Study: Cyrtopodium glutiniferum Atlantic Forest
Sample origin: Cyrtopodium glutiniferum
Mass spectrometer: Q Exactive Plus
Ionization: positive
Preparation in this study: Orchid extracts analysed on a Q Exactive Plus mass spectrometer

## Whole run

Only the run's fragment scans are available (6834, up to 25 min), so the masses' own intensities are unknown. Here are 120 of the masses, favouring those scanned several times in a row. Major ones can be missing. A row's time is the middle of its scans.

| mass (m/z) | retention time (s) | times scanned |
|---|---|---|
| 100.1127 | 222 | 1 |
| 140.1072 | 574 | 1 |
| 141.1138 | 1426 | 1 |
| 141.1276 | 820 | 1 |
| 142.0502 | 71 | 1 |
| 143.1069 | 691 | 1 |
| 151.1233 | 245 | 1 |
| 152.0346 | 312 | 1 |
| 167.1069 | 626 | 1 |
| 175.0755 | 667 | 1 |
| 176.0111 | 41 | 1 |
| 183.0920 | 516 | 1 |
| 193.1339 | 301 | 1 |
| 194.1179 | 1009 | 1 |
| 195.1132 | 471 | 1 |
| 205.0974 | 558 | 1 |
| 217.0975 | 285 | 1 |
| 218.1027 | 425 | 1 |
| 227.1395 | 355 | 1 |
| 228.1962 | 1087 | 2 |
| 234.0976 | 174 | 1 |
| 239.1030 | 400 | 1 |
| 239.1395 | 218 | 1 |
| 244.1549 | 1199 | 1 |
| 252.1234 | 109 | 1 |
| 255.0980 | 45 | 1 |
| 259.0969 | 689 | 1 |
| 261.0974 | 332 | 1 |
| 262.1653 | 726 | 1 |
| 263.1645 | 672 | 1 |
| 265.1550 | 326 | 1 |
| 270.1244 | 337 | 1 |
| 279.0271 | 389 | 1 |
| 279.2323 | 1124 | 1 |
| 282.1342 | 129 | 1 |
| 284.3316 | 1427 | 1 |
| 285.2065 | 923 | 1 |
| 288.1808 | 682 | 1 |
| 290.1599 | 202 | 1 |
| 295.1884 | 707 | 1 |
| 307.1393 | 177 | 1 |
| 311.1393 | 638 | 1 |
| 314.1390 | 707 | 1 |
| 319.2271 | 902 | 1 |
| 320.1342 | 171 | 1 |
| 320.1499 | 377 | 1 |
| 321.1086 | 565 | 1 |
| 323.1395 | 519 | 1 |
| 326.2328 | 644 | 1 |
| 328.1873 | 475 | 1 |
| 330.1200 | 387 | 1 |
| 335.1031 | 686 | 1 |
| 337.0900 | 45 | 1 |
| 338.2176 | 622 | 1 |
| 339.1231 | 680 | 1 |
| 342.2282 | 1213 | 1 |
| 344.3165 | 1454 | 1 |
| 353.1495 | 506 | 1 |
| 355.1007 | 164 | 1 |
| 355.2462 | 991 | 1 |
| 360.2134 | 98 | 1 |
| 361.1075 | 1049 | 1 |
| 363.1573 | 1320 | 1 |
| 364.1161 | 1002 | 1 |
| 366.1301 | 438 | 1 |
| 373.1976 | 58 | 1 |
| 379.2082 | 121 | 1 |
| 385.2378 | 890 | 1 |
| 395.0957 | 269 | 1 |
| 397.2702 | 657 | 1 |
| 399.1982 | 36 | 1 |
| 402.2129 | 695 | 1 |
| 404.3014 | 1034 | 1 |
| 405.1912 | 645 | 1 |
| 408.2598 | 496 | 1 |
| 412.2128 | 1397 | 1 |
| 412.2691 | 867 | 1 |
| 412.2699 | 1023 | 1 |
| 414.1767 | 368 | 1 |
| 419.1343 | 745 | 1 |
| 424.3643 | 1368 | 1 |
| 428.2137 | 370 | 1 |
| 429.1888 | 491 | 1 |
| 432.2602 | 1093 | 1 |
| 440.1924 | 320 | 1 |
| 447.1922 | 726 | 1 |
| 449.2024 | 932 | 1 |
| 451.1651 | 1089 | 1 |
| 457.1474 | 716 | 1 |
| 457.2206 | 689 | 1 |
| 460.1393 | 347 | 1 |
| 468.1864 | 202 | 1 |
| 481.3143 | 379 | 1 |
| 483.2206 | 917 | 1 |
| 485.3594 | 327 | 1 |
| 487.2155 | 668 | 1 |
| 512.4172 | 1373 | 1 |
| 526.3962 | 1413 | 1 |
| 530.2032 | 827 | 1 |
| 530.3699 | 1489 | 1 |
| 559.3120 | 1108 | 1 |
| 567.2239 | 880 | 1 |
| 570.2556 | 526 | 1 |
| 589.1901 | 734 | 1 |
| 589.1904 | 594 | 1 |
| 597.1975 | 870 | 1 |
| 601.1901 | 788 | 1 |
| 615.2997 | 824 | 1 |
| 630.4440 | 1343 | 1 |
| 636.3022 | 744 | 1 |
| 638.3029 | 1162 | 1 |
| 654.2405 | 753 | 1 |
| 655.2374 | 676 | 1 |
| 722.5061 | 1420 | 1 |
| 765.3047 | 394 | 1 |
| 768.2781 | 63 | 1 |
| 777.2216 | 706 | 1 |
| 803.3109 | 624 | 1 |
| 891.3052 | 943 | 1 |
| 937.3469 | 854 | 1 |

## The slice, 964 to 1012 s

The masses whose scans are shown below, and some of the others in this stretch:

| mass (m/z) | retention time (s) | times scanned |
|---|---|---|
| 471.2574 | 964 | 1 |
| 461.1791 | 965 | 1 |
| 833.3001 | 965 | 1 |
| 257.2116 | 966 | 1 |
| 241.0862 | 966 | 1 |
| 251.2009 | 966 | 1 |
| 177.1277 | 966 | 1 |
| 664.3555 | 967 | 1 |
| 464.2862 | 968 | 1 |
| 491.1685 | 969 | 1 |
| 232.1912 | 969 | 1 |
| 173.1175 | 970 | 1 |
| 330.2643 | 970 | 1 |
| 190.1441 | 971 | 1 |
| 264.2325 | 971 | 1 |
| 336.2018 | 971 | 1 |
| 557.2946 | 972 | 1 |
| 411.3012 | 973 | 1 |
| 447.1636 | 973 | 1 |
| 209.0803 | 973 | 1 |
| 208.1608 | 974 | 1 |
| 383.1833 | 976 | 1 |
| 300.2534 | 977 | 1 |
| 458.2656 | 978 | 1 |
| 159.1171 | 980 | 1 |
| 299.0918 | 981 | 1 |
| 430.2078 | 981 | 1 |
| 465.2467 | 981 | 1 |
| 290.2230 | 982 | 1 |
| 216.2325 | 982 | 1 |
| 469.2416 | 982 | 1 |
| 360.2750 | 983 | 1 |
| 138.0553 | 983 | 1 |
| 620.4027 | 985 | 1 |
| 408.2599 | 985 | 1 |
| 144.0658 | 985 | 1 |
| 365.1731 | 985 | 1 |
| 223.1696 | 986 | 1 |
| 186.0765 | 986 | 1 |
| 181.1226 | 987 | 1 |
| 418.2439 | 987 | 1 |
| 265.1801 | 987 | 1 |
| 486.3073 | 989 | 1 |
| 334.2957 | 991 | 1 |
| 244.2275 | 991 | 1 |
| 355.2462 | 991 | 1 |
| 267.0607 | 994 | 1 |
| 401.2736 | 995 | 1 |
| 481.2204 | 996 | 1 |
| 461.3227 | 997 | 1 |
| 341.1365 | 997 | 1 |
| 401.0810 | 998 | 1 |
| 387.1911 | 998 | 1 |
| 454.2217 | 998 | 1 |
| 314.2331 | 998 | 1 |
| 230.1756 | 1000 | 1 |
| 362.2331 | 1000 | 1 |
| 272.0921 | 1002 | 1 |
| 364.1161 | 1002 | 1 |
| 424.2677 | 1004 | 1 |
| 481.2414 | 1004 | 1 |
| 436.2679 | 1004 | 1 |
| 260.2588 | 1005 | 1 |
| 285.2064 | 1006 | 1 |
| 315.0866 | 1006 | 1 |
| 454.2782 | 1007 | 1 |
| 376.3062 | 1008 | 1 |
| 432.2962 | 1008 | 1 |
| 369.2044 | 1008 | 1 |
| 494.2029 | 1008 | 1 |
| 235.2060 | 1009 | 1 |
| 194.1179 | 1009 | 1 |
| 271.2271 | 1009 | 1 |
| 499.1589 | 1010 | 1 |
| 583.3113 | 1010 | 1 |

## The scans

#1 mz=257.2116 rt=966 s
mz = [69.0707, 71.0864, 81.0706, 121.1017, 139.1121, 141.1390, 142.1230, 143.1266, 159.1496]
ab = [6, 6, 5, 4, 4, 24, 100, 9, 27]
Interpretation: Tentative composition C15H29O3+. Another ion of the same compound would help confirm this. Much of the strong signal is not assigned to this ion.

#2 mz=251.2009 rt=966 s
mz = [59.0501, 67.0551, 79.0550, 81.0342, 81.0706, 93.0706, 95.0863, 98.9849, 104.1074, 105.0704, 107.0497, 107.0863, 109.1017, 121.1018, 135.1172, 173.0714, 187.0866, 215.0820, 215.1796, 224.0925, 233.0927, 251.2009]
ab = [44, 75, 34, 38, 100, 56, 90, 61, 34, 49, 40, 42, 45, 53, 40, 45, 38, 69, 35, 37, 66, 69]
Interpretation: Composition C16H27O2+; not identified further.
Assigned peaks:
- m/z 59.0501 C3H7O+
- m/z 67.0551 C5H7+
- m/z 79.0550 C6H7+
- m/z 81.0342 C5H5O+
- m/z 81.0706 C6H9+
- m/z 93.0706 C7H9+
- m/z 95.0863 C7H11+
- m/z 105.0704 C8H9+
- m/z 107.0497 C7H7O+
- m/z 107.0863 C8H11+
- m/z 109.1017 C8H13+
- m/z 121.1018 C9H13+
- m/z 135.1172 C10H15+
- m/z 215.1796 C16H23+ loss of 2 H2O
- m/z 251.2009 C16H27O2+ precursor

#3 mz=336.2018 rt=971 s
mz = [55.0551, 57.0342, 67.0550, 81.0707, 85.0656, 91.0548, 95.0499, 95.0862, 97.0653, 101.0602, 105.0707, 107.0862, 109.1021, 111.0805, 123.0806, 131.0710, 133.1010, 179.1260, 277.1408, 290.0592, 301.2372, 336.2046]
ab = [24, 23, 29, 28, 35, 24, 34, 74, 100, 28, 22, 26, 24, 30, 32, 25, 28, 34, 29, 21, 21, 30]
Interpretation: Ion C15H30NO7+, likely [M+NH4]+ of C15H26O7; structure open. This scan alone may not settle the call.
Assigned peaks:
- m/z 55.0551 C4H7+
- m/z 57.0342 C3H5O+
- m/z 67.0550 C5H7+
- m/z 81.0707 C6H9+
- m/z 85.0656 C5H9O+
- m/z 91.0548 C7H7+
- m/z 95.0499 C6H7O+
- m/z 95.0862 C7H11+
- m/z 97.0653 C6H9O+
- m/z 101.0602 C5H9O2+
- m/z 105.0707 C8H9+
- m/z 107.0862 C8H11+
- m/z 109.1021 C8H13+
- m/z 111.0805 C7H11O+
- m/z 123.0806 C8H11O+
- m/z 131.0710 C6H11O3+
- m/z 133.1010 C10H13+
- m/z 336.2046 C15H30NO7+ precursor

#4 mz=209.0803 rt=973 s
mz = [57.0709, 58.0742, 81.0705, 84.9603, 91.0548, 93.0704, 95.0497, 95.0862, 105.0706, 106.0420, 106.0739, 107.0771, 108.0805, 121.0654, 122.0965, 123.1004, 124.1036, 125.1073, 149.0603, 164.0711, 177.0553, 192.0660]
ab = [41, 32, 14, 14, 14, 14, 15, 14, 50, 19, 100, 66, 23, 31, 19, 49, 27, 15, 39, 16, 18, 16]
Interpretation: Neutral losses: CH4O to 177.0553, C2H4O2 to 149.0603. By mass alone: 121.0654 C8H9O+, 105.0706 C8H9+, 95.0862 C7H11+, 95.0497 C6H7O+, 93.0704 C7H9+, 91.0548 C7H7+, 81.0705 C6H9+.

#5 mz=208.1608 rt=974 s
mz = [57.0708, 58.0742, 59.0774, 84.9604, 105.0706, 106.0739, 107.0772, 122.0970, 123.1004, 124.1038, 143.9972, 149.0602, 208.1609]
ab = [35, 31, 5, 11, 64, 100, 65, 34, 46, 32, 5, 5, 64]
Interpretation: Unknown.

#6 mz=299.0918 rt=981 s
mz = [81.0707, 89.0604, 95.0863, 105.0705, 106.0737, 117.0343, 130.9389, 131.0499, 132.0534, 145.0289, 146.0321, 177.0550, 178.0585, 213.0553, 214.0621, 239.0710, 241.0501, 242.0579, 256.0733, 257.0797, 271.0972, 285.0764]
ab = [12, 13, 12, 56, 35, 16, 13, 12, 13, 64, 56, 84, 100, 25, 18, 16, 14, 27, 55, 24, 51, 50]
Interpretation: Tentative composition C17H15O5+.
Assigned peaks:
- m/z 81.0707 C6H9+
- m/z 105.0705 C8H9+
- m/z 117.0343 C8H5O+
- m/z 131.0499 C9H7O+
- m/z 145.0289 C9H5O2+
- m/z 177.0550 C10H9O3+
- m/z 213.0553 C13H9O3+ loss of C4H6O2
- m/z 239.0710 C15H11O3+ loss of C2H4O2
- m/z 241.0501 C14H9O4+ loss of C3H6O
- m/z 242.0579 C14H10O4+•
- m/z 271.0972 C16H15O4+ loss of CO
- m/z 285.0764 C16H13O5+ loss of CH2

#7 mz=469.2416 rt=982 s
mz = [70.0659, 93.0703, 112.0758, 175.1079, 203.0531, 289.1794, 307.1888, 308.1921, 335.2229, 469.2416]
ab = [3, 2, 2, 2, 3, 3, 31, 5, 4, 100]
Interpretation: Ion C22H38NaO9+, likely [M+Na]+ of C22H38O9; structure open.
Assigned peaks:
- m/z 93.0703 C7H9+
- m/z 203.0531 C6H12NaO6+
- m/z 289.1794 C16H26NaO3+
- m/z 307.1888 C16H28NaO4+
- m/z 335.2229 C20H31O4+
- m/z 469.2416 C22H38NaO9+ precursor

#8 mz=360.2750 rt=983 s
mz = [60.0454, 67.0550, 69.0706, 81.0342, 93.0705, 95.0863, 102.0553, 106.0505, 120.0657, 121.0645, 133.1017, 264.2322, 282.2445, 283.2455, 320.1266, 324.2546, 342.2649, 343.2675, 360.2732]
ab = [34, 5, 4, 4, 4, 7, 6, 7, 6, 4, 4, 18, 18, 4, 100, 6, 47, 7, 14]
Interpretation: Ion C19H38NO5+, likely [M+H]+ of C19H37NO5; structure open.

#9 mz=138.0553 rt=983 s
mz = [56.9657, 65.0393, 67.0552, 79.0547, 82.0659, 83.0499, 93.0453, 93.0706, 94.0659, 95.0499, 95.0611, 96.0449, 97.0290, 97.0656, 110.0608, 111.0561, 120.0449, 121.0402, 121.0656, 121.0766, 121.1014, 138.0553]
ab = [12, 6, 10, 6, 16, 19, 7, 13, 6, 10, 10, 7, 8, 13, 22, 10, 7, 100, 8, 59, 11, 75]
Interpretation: Tentative composition C7H8NO2+. Much of the strong signal is not assigned to this ion.

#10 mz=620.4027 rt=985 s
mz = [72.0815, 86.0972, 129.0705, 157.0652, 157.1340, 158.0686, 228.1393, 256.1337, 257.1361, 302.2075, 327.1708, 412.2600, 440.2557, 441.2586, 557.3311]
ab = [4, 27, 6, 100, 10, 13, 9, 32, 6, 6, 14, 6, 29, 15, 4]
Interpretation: By mass alone: 157.1340 C8H17N2O+, 157.0652 C11H9O+, 129.0705 C10H9+, 86.0972 C5H12N+. Commonly read as 86.0972 (leucine or isoleucine immonium), though other structures fit.

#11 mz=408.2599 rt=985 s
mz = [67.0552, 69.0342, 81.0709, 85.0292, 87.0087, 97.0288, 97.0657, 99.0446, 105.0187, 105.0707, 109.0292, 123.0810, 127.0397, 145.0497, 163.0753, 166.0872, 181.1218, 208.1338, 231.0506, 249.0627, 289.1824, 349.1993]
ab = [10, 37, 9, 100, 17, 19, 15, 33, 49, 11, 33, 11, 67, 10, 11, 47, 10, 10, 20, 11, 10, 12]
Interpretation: Tentative composition C19H38NO8+.
Assigned peaks:
- m/z 67.0552 C5H7+
- m/z 69.0342 C4H5O+
- m/z 81.0709 C6H9+
- m/z 85.0292 C4H5O2+
- m/z 87.0087 C3H3O3+
- m/z 97.0288 C5H5O2+
- m/z 97.0657 C6H9O+
- m/z 99.0446 C5H7O2+
- m/z 105.0187 C3H5O4+
- m/z 105.0707 C8H9+
- m/z 109.0292 C6H5O2+
- m/z 123.0810 C8H11O+
- m/z 127.0397 C6H7O3+
- m/z 145.0497 C6H9O4+
- m/z 163.0753 C10H11O2+
- m/z 166.0872 C9H12NO2+
- m/z 208.1338 C12H18NO2+

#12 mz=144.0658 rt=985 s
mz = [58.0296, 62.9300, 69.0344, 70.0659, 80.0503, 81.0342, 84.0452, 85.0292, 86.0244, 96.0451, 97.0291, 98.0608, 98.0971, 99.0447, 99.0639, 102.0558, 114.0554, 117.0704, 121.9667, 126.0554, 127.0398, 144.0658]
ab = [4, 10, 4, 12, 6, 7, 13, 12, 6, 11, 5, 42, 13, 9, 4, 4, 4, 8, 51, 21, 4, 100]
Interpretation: Composition C6H10NO3+; not identified further.
Assigned peaks:
- m/z 58.0296 C2H4NO+ loss of C4H6O2
- m/z 69.0344 C4H5O+ loss of C2H5NO2
- m/z 70.0659 C4H8N+ loss of C2H2O3
- m/z 80.0503 C5H6N+ loss of CH2O2 + H2O
- m/z 81.0342 C5H5O+ loss of CH5NO2
- m/z 84.0452 C4H6NO+ loss of C2H4O2
- m/z 85.0292 C4H5O2+ loss of C2H5NO
- m/z 86.0244 C3H4NO2+ loss of C3H6O
- m/z 96.0451 C5H6NO+ loss of CH4O2
- m/z 97.0291 C5H5O2+ loss of CH5NO
- m/z 98.0608 C5H8NO+ loss of CH2O2
- m/z 99.0447 C5H7O2+ loss of CH3NO
- m/z 102.0558 C4H8NO2+ loss of C2H2O
- m/z 114.0554 C5H8NO2+ loss of CH2O
- m/z 126.0554 C6H8NO2+ loss of H2O
- m/z 127.0398 C6H7O3+ loss of NH3
- m/z 144.0658 C6H10NO3+ precursor

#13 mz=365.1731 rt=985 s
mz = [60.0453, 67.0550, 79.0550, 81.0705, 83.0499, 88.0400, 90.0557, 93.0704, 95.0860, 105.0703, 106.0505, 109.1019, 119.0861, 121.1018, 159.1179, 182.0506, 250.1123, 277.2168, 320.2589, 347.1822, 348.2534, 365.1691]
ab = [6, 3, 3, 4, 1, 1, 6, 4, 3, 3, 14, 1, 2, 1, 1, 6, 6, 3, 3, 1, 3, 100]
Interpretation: By mass alone: 159.1179 C12H15+, 121.1018 C9H13+, 119.0861 C9H11+, 109.1019 C8H13+, 106.0505 C3H8NO3+, 105.0703 C8H9+, 95.0860 C7H11+, 93.0704 C7H9+, 90.0557 C3H8NO2+, 88.0400 C3H6NO2+, 83.0499 C5H7O+, 81.0705 C6H9+, 79.0550 C6H7+, 67.0550 C5H7+.

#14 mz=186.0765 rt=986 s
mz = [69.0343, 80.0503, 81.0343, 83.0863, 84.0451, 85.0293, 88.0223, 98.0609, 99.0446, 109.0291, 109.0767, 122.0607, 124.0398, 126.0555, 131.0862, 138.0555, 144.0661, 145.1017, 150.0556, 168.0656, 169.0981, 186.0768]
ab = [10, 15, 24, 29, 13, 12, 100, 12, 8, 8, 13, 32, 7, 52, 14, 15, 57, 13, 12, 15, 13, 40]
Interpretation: Composition C8H12NO4+; not identified further.
Assigned peaks:
- m/z 69.0343 C4H5O+
- m/z 80.0503 C5H6N+
- m/z 81.0343 C5H5O+
- m/z 83.0863 C6H11+
- m/z 84.0451 C4H6NO+
- m/z 85.0293 C4H5O2+
- m/z 98.0609 C5H8NO+ loss of C3H4O3
- m/z 99.0446 C5H7O2+ loss of C3H5NO2
- m/z 109.0291 C6H5O2+ loss of C2H7NO2
- m/z 122.0607 C7H8NO+ loss of CH2O2 + H2O
- m/z 124.0398 C6H6NO2+ loss of C2H6O2
- m/z 126.0555 C6H8NO2+ loss of C2H4O2
- m/z 138.0555 C7H8NO2+ loss of CH4O2
- m/z 144.0661 C6H10NO3+ loss of C2H2O
- m/z 150.0556 C8H8NO2+ loss of 2 H2O
- m/z 168.0656 C8H10NO3+ loss of H2O
- m/z 186.0768 C8H12NO4+ precursor
Ranked candidates:
- N-Acetyl-D-Mannosamine, CC(=O)NC(C=O)C(O)C(O)C(O)CO as [M+H-2H2O]+ 21%
- 2-Acetamidoglucal, CC(=O)NC1=COC(CO)C(O)C1O as [M+H-H2O]+ 6%
- CC(=O)NC1C2OCC(O2)C(O)C1O as [M+H-H2O]+ 4%
- other 69%

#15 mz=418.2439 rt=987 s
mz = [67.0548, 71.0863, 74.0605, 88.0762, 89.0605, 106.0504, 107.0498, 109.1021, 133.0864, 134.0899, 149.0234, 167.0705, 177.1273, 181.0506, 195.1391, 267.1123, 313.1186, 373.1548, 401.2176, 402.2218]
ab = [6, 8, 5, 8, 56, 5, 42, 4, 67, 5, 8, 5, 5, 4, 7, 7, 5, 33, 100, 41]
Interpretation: Tentative composition C20H36NO8+.

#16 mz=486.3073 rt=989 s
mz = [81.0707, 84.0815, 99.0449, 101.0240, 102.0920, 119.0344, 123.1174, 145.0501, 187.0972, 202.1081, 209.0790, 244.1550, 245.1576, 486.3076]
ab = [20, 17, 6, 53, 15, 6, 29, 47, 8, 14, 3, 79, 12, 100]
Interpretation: Tentative composition C25H44NO8+.
Assigned peaks:
- m/z 81.0707 C6H9+
- m/z 84.0815 C5H10N+
- m/z 99.0449 C5H7O2+
- m/z 101.0240 C4H5O3+
- m/z 102.0920 C5H12NO+
- m/z 119.0344 C4H7O4+
- m/z 123.1174 C9H15+
- m/z 145.0501 C6H9O4+
- m/z 187.0972 C9H15O4+
- m/z 202.1081 C9H16NO4+
- m/z 244.1550 C12H22NO4+
- m/z 486.3076 C25H44NO8+ precursor
Ranked candidates for C25H43NO8 [M+H]+:
- CC(C)OC(=O)CCC(=O)OCCN1C(C)(C)CC(OC(=O)CCC(=O)OC(C)C)CC1(C)C (in silico) 11%
- other 89%

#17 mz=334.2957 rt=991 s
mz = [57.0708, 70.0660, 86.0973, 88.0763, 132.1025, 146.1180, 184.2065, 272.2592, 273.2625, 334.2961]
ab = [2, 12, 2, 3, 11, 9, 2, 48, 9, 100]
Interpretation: Tentatively 2-[2-[decyl-[2-(2-hydroxyethoxy)ethyl]amino]ethoxy]ethanol, CCCCCCCCCCN(CCOCCO)CCOCCO or a related isomer (C18H39NO4, [M+H]+). Likely class: Organonitrogen compounds.
Assigned peaks:
- m/z 57.0708 C4H9+
- m/z 70.0660 C4H8N+
- m/z 86.0973 C5H12N+
- m/z 88.0763 C4H10NO+
- m/z 132.1025 C6H14NO2+
- m/z 146.1180 C7H16NO2+
- m/z 184.2065 C12H26N+
- m/z 272.2592 C16H34NO2+ loss of C2H6O2
- m/z 334.2961 C18H40NO4+ precursor

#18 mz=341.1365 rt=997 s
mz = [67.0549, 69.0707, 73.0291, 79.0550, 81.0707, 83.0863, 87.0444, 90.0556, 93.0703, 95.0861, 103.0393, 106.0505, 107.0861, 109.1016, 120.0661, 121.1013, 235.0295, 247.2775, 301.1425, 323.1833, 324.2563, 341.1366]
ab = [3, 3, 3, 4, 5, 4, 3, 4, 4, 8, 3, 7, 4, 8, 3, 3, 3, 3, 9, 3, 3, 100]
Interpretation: Tentative composition C18H22NaO5+.
Assigned peaks:
- m/z 67.0549 C5H7+
- m/z 69.0707 C5H9+
- m/z 73.0291 C3H5O2+
- m/z 79.0550 C6H7+
- m/z 81.0707 C6H9+
- m/z 83.0863 C6H11+
- m/z 87.0444 C4H7O2+
- m/z 93.0703 C7H9+
- m/z 95.0861 C7H11+
- m/z 103.0393 C4H7O3+
- m/z 107.0861 C8H11+
- m/z 109.1016 C8H13+
- m/z 121.1013 C9H13+
- m/z 341.1366 C18H22NaO5+ precursor

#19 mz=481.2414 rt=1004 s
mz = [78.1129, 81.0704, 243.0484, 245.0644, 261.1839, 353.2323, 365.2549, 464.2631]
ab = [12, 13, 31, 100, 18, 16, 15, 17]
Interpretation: Ion C23H38NaO9+, likely [M+Na]+ of C23H38O9; structure open.
Assigned peaks:
- m/z 81.0704 C6H9+
- m/z 243.0484 C8H12NaO7+
- m/z 245.0644 C8H14NaO7+
- m/z 261.1839 C15H26NaO2+
- m/z 353.2323 C18H34NaO5+

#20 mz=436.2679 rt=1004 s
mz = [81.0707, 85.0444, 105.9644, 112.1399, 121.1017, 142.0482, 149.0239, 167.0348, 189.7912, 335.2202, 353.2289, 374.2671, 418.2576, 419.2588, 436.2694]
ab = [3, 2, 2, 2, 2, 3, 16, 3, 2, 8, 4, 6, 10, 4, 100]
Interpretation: Ion C22H39NNaO6+, likely [M+Na]+ of C22H39NO6; structure open.
Assigned peaks:
- m/z 81.0707 C6H9+
- m/z 121.1017 C9H13+
- m/z 142.0482 C4H9NNaO3+
- m/z 149.0239 C8H5O3+
- m/z 167.0348 C8H7O4+
- m/z 335.2202 C18H32NaO4+
- m/z 418.2576 C22H37NNaO5+ loss of H2O
- m/z 436.2694 C22H39NNaO6+ precursor

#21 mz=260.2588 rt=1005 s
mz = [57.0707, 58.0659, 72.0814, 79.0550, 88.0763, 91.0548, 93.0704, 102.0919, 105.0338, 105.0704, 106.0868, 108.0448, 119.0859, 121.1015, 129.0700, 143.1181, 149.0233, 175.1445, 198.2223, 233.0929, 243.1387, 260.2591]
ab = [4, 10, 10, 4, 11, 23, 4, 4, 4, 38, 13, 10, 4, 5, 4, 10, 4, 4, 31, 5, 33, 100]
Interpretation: Ion C15H34NO2+, likely [M+H]+ of C15H33NO2; structure open.

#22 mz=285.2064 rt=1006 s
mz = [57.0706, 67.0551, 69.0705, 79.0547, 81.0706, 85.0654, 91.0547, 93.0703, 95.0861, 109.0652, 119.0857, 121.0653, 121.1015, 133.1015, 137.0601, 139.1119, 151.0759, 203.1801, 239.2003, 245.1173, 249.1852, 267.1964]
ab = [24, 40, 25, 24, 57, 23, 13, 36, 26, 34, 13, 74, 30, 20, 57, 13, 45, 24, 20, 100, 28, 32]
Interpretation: Composition C16H29O4+; not identified further.
Assigned peaks:
- m/z 57.0706 C4H9+
- m/z 67.0551 C5H7+
- m/z 69.0705 C5H9+
- m/z 79.0547 C6H7+
- m/z 81.0706 C6H9+
- m/z 85.0654 C5H9O+
- m/z 91.0547 C7H7+
- m/z 93.0703 C7H9+
- m/z 95.0861 C7H11+
- m/z 109.0652 C7H9O+
- m/z 119.0857 C9H11+
- m/z 121.0653 C8H9O+
- m/z 121.1015 C9H13+
- m/z 133.1015 C10H13+
- m/z 137.0601 C8H9O2+
- m/z 139.1119 C9H15O+
- m/z 151.0759 C9H11O2+
- m/z 203.1801 C15H23+
- m/z 249.1852 C16H25O2+ loss of 2 H2O
- m/z 267.1964 C16H27O3+ loss of H2O

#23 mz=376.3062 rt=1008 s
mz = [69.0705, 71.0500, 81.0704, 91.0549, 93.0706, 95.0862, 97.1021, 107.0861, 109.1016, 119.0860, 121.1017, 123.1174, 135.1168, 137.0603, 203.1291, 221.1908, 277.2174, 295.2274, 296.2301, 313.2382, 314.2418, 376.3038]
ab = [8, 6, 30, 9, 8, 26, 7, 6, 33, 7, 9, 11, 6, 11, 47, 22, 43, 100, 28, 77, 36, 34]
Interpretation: Ion C20H42NO5+, likely [M+NH4]+ of C20H38O5; structure open.
Assigned peaks:
- m/z 69.0705 C5H9+
- m/z 71.0500 C4H7O+
- m/z 81.0704 C6H9+
- m/z 91.0549 C7H7+
- m/z 93.0706 C7H9+
- m/z 95.0862 C7H11+
- m/z 97.1021 C7H13+
- m/z 107.0861 C8H11+
- m/z 109.1016 C8H13+
- m/z 119.0860 C9H11+
- m/z 121.1017 C9H13+
- m/z 123.1174 C9H15+
- m/z 135.1168 C10H15+
- m/z 137.0603 C8H9O2+
- m/z 203.1291 C10H19O4+
- m/z 277.2174 C18H29O2+
- m/z 295.2274 C18H31O3+
- m/z 313.2382 C18H33O4+
- m/z 376.3038 C20H42NO5+ precursor
Ranked candidates for C20H38O5 [M+NH4]+:
- 10-(10-hydroxydecoxy)-10-oxodecanoic acid, O=C(O)CCCCCCCCC(=O)OCCCCCCCCCCO 31%
- 14-(6-hydroxyhexoxy)-14-oxotetradecanoic acid, O=C(O)CCCCCCCCCCCCC(=O)OCCCCCCO 3%
- other 66%

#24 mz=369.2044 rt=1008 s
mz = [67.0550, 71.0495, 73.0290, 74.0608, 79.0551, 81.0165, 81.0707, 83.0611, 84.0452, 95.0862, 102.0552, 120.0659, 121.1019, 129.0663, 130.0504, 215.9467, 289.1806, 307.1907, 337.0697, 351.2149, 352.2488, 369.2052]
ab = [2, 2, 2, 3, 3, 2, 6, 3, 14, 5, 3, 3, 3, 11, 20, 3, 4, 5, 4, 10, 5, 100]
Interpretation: By mass alone: 130.0504 C5H8NO3+, 129.0663 C5H9N2O2+, 121.1019 C9H13+, 120.0659 C4H10NO3+, 102.0552 C4H8NO2+, 95.0862 C7H11+, 84.0452 C4H6NO+, 83.0611 C4H7N2+, 81.0707 C6H9+, 79.0551 C6H7+, 74.0608 C3H8NO+, 73.0290 C3H5O2+, 71.0495 C4H7O+, 67.0550 C5H7+. Commonly read as 84.0452 (glutamate or glutamine fragment), though other structures fit.

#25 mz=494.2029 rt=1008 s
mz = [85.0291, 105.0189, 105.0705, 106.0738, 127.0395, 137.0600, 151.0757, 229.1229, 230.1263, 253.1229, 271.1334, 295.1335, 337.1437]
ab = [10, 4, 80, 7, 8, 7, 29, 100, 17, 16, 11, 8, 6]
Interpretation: Ion C24H32NO10+, likely [M+NH4]+ of C24H28O10; structure open. Likely class: Stilbenes.
Assigned peaks:
- m/z 85.0291 C4H5O2+
- m/z 105.0189 C3H5O4+
- m/z 105.0705 C8H9+
- m/z 127.0395 C6H7O3+
- m/z 137.0600 C8H9O2+
- m/z 151.0757 C9H11O2+
- m/z 229.1229 C15H17O2+
- m/z 253.1229 C17H17O2+
- m/z 271.1334 C17H19O3+
- m/z 295.1335 C19H19O3+

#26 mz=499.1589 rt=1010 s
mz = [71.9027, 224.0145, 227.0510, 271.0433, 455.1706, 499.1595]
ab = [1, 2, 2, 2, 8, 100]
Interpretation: Appears at about the same time as scan 25, and the two masses fit one molecule, C24H28O10, as [M+NH4]+ there and [M+Na]+ here. So this ion is probably C24H28NaO10+.
Assigned peaks:
- m/z 271.0433 C9H12NaO8+
- m/z 455.1706 C23H28NaO8+ loss of CO2
- m/z 499.1595 C24H28NaO10+ precursor

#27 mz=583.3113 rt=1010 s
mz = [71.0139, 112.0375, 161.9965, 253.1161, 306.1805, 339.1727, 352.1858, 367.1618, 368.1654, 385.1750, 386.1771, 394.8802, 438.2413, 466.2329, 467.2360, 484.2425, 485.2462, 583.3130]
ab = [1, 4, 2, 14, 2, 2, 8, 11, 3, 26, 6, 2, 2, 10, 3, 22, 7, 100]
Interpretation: Ion C29H44N4NaO7+, likely [M+Na]+ of C29H44N4O7; structure open.
Assigned peaks:
- m/z 71.0139 C3H3O2+
- m/z 112.0375 C3H7NNaO2+
- m/z 253.1161 C7H17N4O6+
- m/z 306.1805 C14H25N3NaO3+
- m/z 339.1727 C20H23N2O3+
- m/z 352.1858 C15H27N3NaO5+
- m/z 367.1618 C16H26NNaO7+•
- m/z 385.1750 C19H26N2NaO5+
- m/z 466.2329 C24H33N3NaO5+
- m/z 583.3130 C29H44N4NaO7+ precursor

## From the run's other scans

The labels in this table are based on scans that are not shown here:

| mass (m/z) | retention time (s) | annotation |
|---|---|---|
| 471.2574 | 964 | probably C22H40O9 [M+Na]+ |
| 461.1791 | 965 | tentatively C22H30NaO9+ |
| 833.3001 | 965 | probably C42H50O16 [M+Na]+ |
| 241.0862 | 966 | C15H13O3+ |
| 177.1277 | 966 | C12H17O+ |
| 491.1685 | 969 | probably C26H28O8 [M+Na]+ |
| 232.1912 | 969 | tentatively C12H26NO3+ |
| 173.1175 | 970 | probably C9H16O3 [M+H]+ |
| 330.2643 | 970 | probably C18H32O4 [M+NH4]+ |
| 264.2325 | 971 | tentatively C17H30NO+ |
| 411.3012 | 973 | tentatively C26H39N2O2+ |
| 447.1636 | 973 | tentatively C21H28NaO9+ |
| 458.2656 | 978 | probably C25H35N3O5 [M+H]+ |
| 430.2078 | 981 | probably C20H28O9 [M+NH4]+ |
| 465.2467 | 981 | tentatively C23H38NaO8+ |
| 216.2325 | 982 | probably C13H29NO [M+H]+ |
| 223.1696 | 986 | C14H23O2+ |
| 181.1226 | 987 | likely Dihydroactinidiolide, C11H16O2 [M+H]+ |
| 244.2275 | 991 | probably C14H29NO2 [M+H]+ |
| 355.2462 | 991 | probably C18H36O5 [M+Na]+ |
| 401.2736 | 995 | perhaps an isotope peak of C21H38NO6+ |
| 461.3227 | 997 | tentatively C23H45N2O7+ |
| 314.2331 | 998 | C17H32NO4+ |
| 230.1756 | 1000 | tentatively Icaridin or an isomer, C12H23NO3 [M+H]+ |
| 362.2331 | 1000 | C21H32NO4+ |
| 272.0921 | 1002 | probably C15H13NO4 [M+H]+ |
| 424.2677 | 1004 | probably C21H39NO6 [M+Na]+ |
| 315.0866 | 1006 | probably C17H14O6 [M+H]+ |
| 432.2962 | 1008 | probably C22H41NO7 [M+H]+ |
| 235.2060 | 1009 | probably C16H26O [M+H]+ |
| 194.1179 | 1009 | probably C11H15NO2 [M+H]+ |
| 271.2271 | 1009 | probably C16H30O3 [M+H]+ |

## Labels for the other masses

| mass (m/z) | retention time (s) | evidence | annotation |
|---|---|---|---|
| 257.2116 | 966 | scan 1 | tentatively C15H29O3+ (the spectrum may be mixed) |
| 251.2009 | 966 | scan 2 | C16H27O2+ |
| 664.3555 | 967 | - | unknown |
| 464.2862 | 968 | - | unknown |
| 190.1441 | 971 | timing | probably [M+NH4]+ of the molecule that gives 173.1175 (C9H16O3) |
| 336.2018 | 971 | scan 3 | probably C15H26O7 [M+NH4]+ |
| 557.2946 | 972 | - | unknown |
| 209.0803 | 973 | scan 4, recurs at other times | unknown (perhaps background, or a peak's tail) |
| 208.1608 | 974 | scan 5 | unknown |
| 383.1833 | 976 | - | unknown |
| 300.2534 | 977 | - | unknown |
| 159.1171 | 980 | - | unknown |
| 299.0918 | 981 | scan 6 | tentatively C17H15O5+ |
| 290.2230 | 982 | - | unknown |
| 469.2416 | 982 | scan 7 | probably C22H38O9 [M+Na]+ |
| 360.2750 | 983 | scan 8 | probably C19H37NO5 [M+H]+ |
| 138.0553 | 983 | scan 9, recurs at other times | tentatively C7H8NO2+ (the spectrum may be mixed) (perhaps background, or a peak's tail) |
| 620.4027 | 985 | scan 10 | unknown |
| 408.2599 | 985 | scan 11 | tentatively C19H38NO8+ |
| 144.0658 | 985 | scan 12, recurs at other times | C6H10NO3+ (perhaps background, or a peak's tail) |
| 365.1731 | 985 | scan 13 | unknown |
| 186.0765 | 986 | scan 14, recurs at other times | C8H12NO4+ (perhaps background, or a peak's tail) |
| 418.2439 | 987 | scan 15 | tentatively C20H36NO8+ |
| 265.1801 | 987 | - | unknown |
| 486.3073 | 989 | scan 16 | tentatively C25H44NO8+ |
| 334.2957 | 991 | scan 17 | tentatively 2-[2-[decyl-[2-(2-hydroxyethoxy)ethyl]amino]ethoxy]ethanol or an isomer, C18H39NO4 [M+H]+, usually a lab contaminant |
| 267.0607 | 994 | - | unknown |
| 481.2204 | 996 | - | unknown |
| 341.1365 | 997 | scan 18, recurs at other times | tentatively C18H22NaO5+ (perhaps background, or a peak's tail) |
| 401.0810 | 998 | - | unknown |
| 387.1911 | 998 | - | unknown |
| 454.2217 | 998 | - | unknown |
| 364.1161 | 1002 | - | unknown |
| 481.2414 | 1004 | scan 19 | probably C23H38O9 [M+Na]+ |
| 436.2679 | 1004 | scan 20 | probably C22H39NO6 [M+Na]+ |
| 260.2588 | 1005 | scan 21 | probably C15H33NO2 [M+H]+ |
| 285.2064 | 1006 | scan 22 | C16H29O4+ |
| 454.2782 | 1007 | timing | probably [M+Na]+ of the molecule that gives 432.2962 (C22H41NO7) |
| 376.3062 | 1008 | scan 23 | probably C20H38O5 [M+NH4]+ |
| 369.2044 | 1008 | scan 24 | unknown |
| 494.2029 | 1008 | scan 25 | probably C24H28O10 [M+NH4]+ |
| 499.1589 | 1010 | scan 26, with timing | probably [M+Na]+ of the molecule that gives 494.2029 (C24H28O10) |
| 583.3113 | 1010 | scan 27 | probably C29H44N4O7 [M+Na]+ |

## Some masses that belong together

- At 970 s, 2 masses probably come from one molecule, C9H16O3: 173.1175 [M+H]+ and 190.1441 [M+NH4]+.
- At 1008 s, 2 masses probably come from one molecule, C22H41NO7: 432.2962 [M+H]+ and 454.2782 [M+Na]+.
- At 1008 s, 2 masses probably come from one molecule, C24H28O10: 494.2029 [M+NH4]+ and 499.1589 [M+Na]+.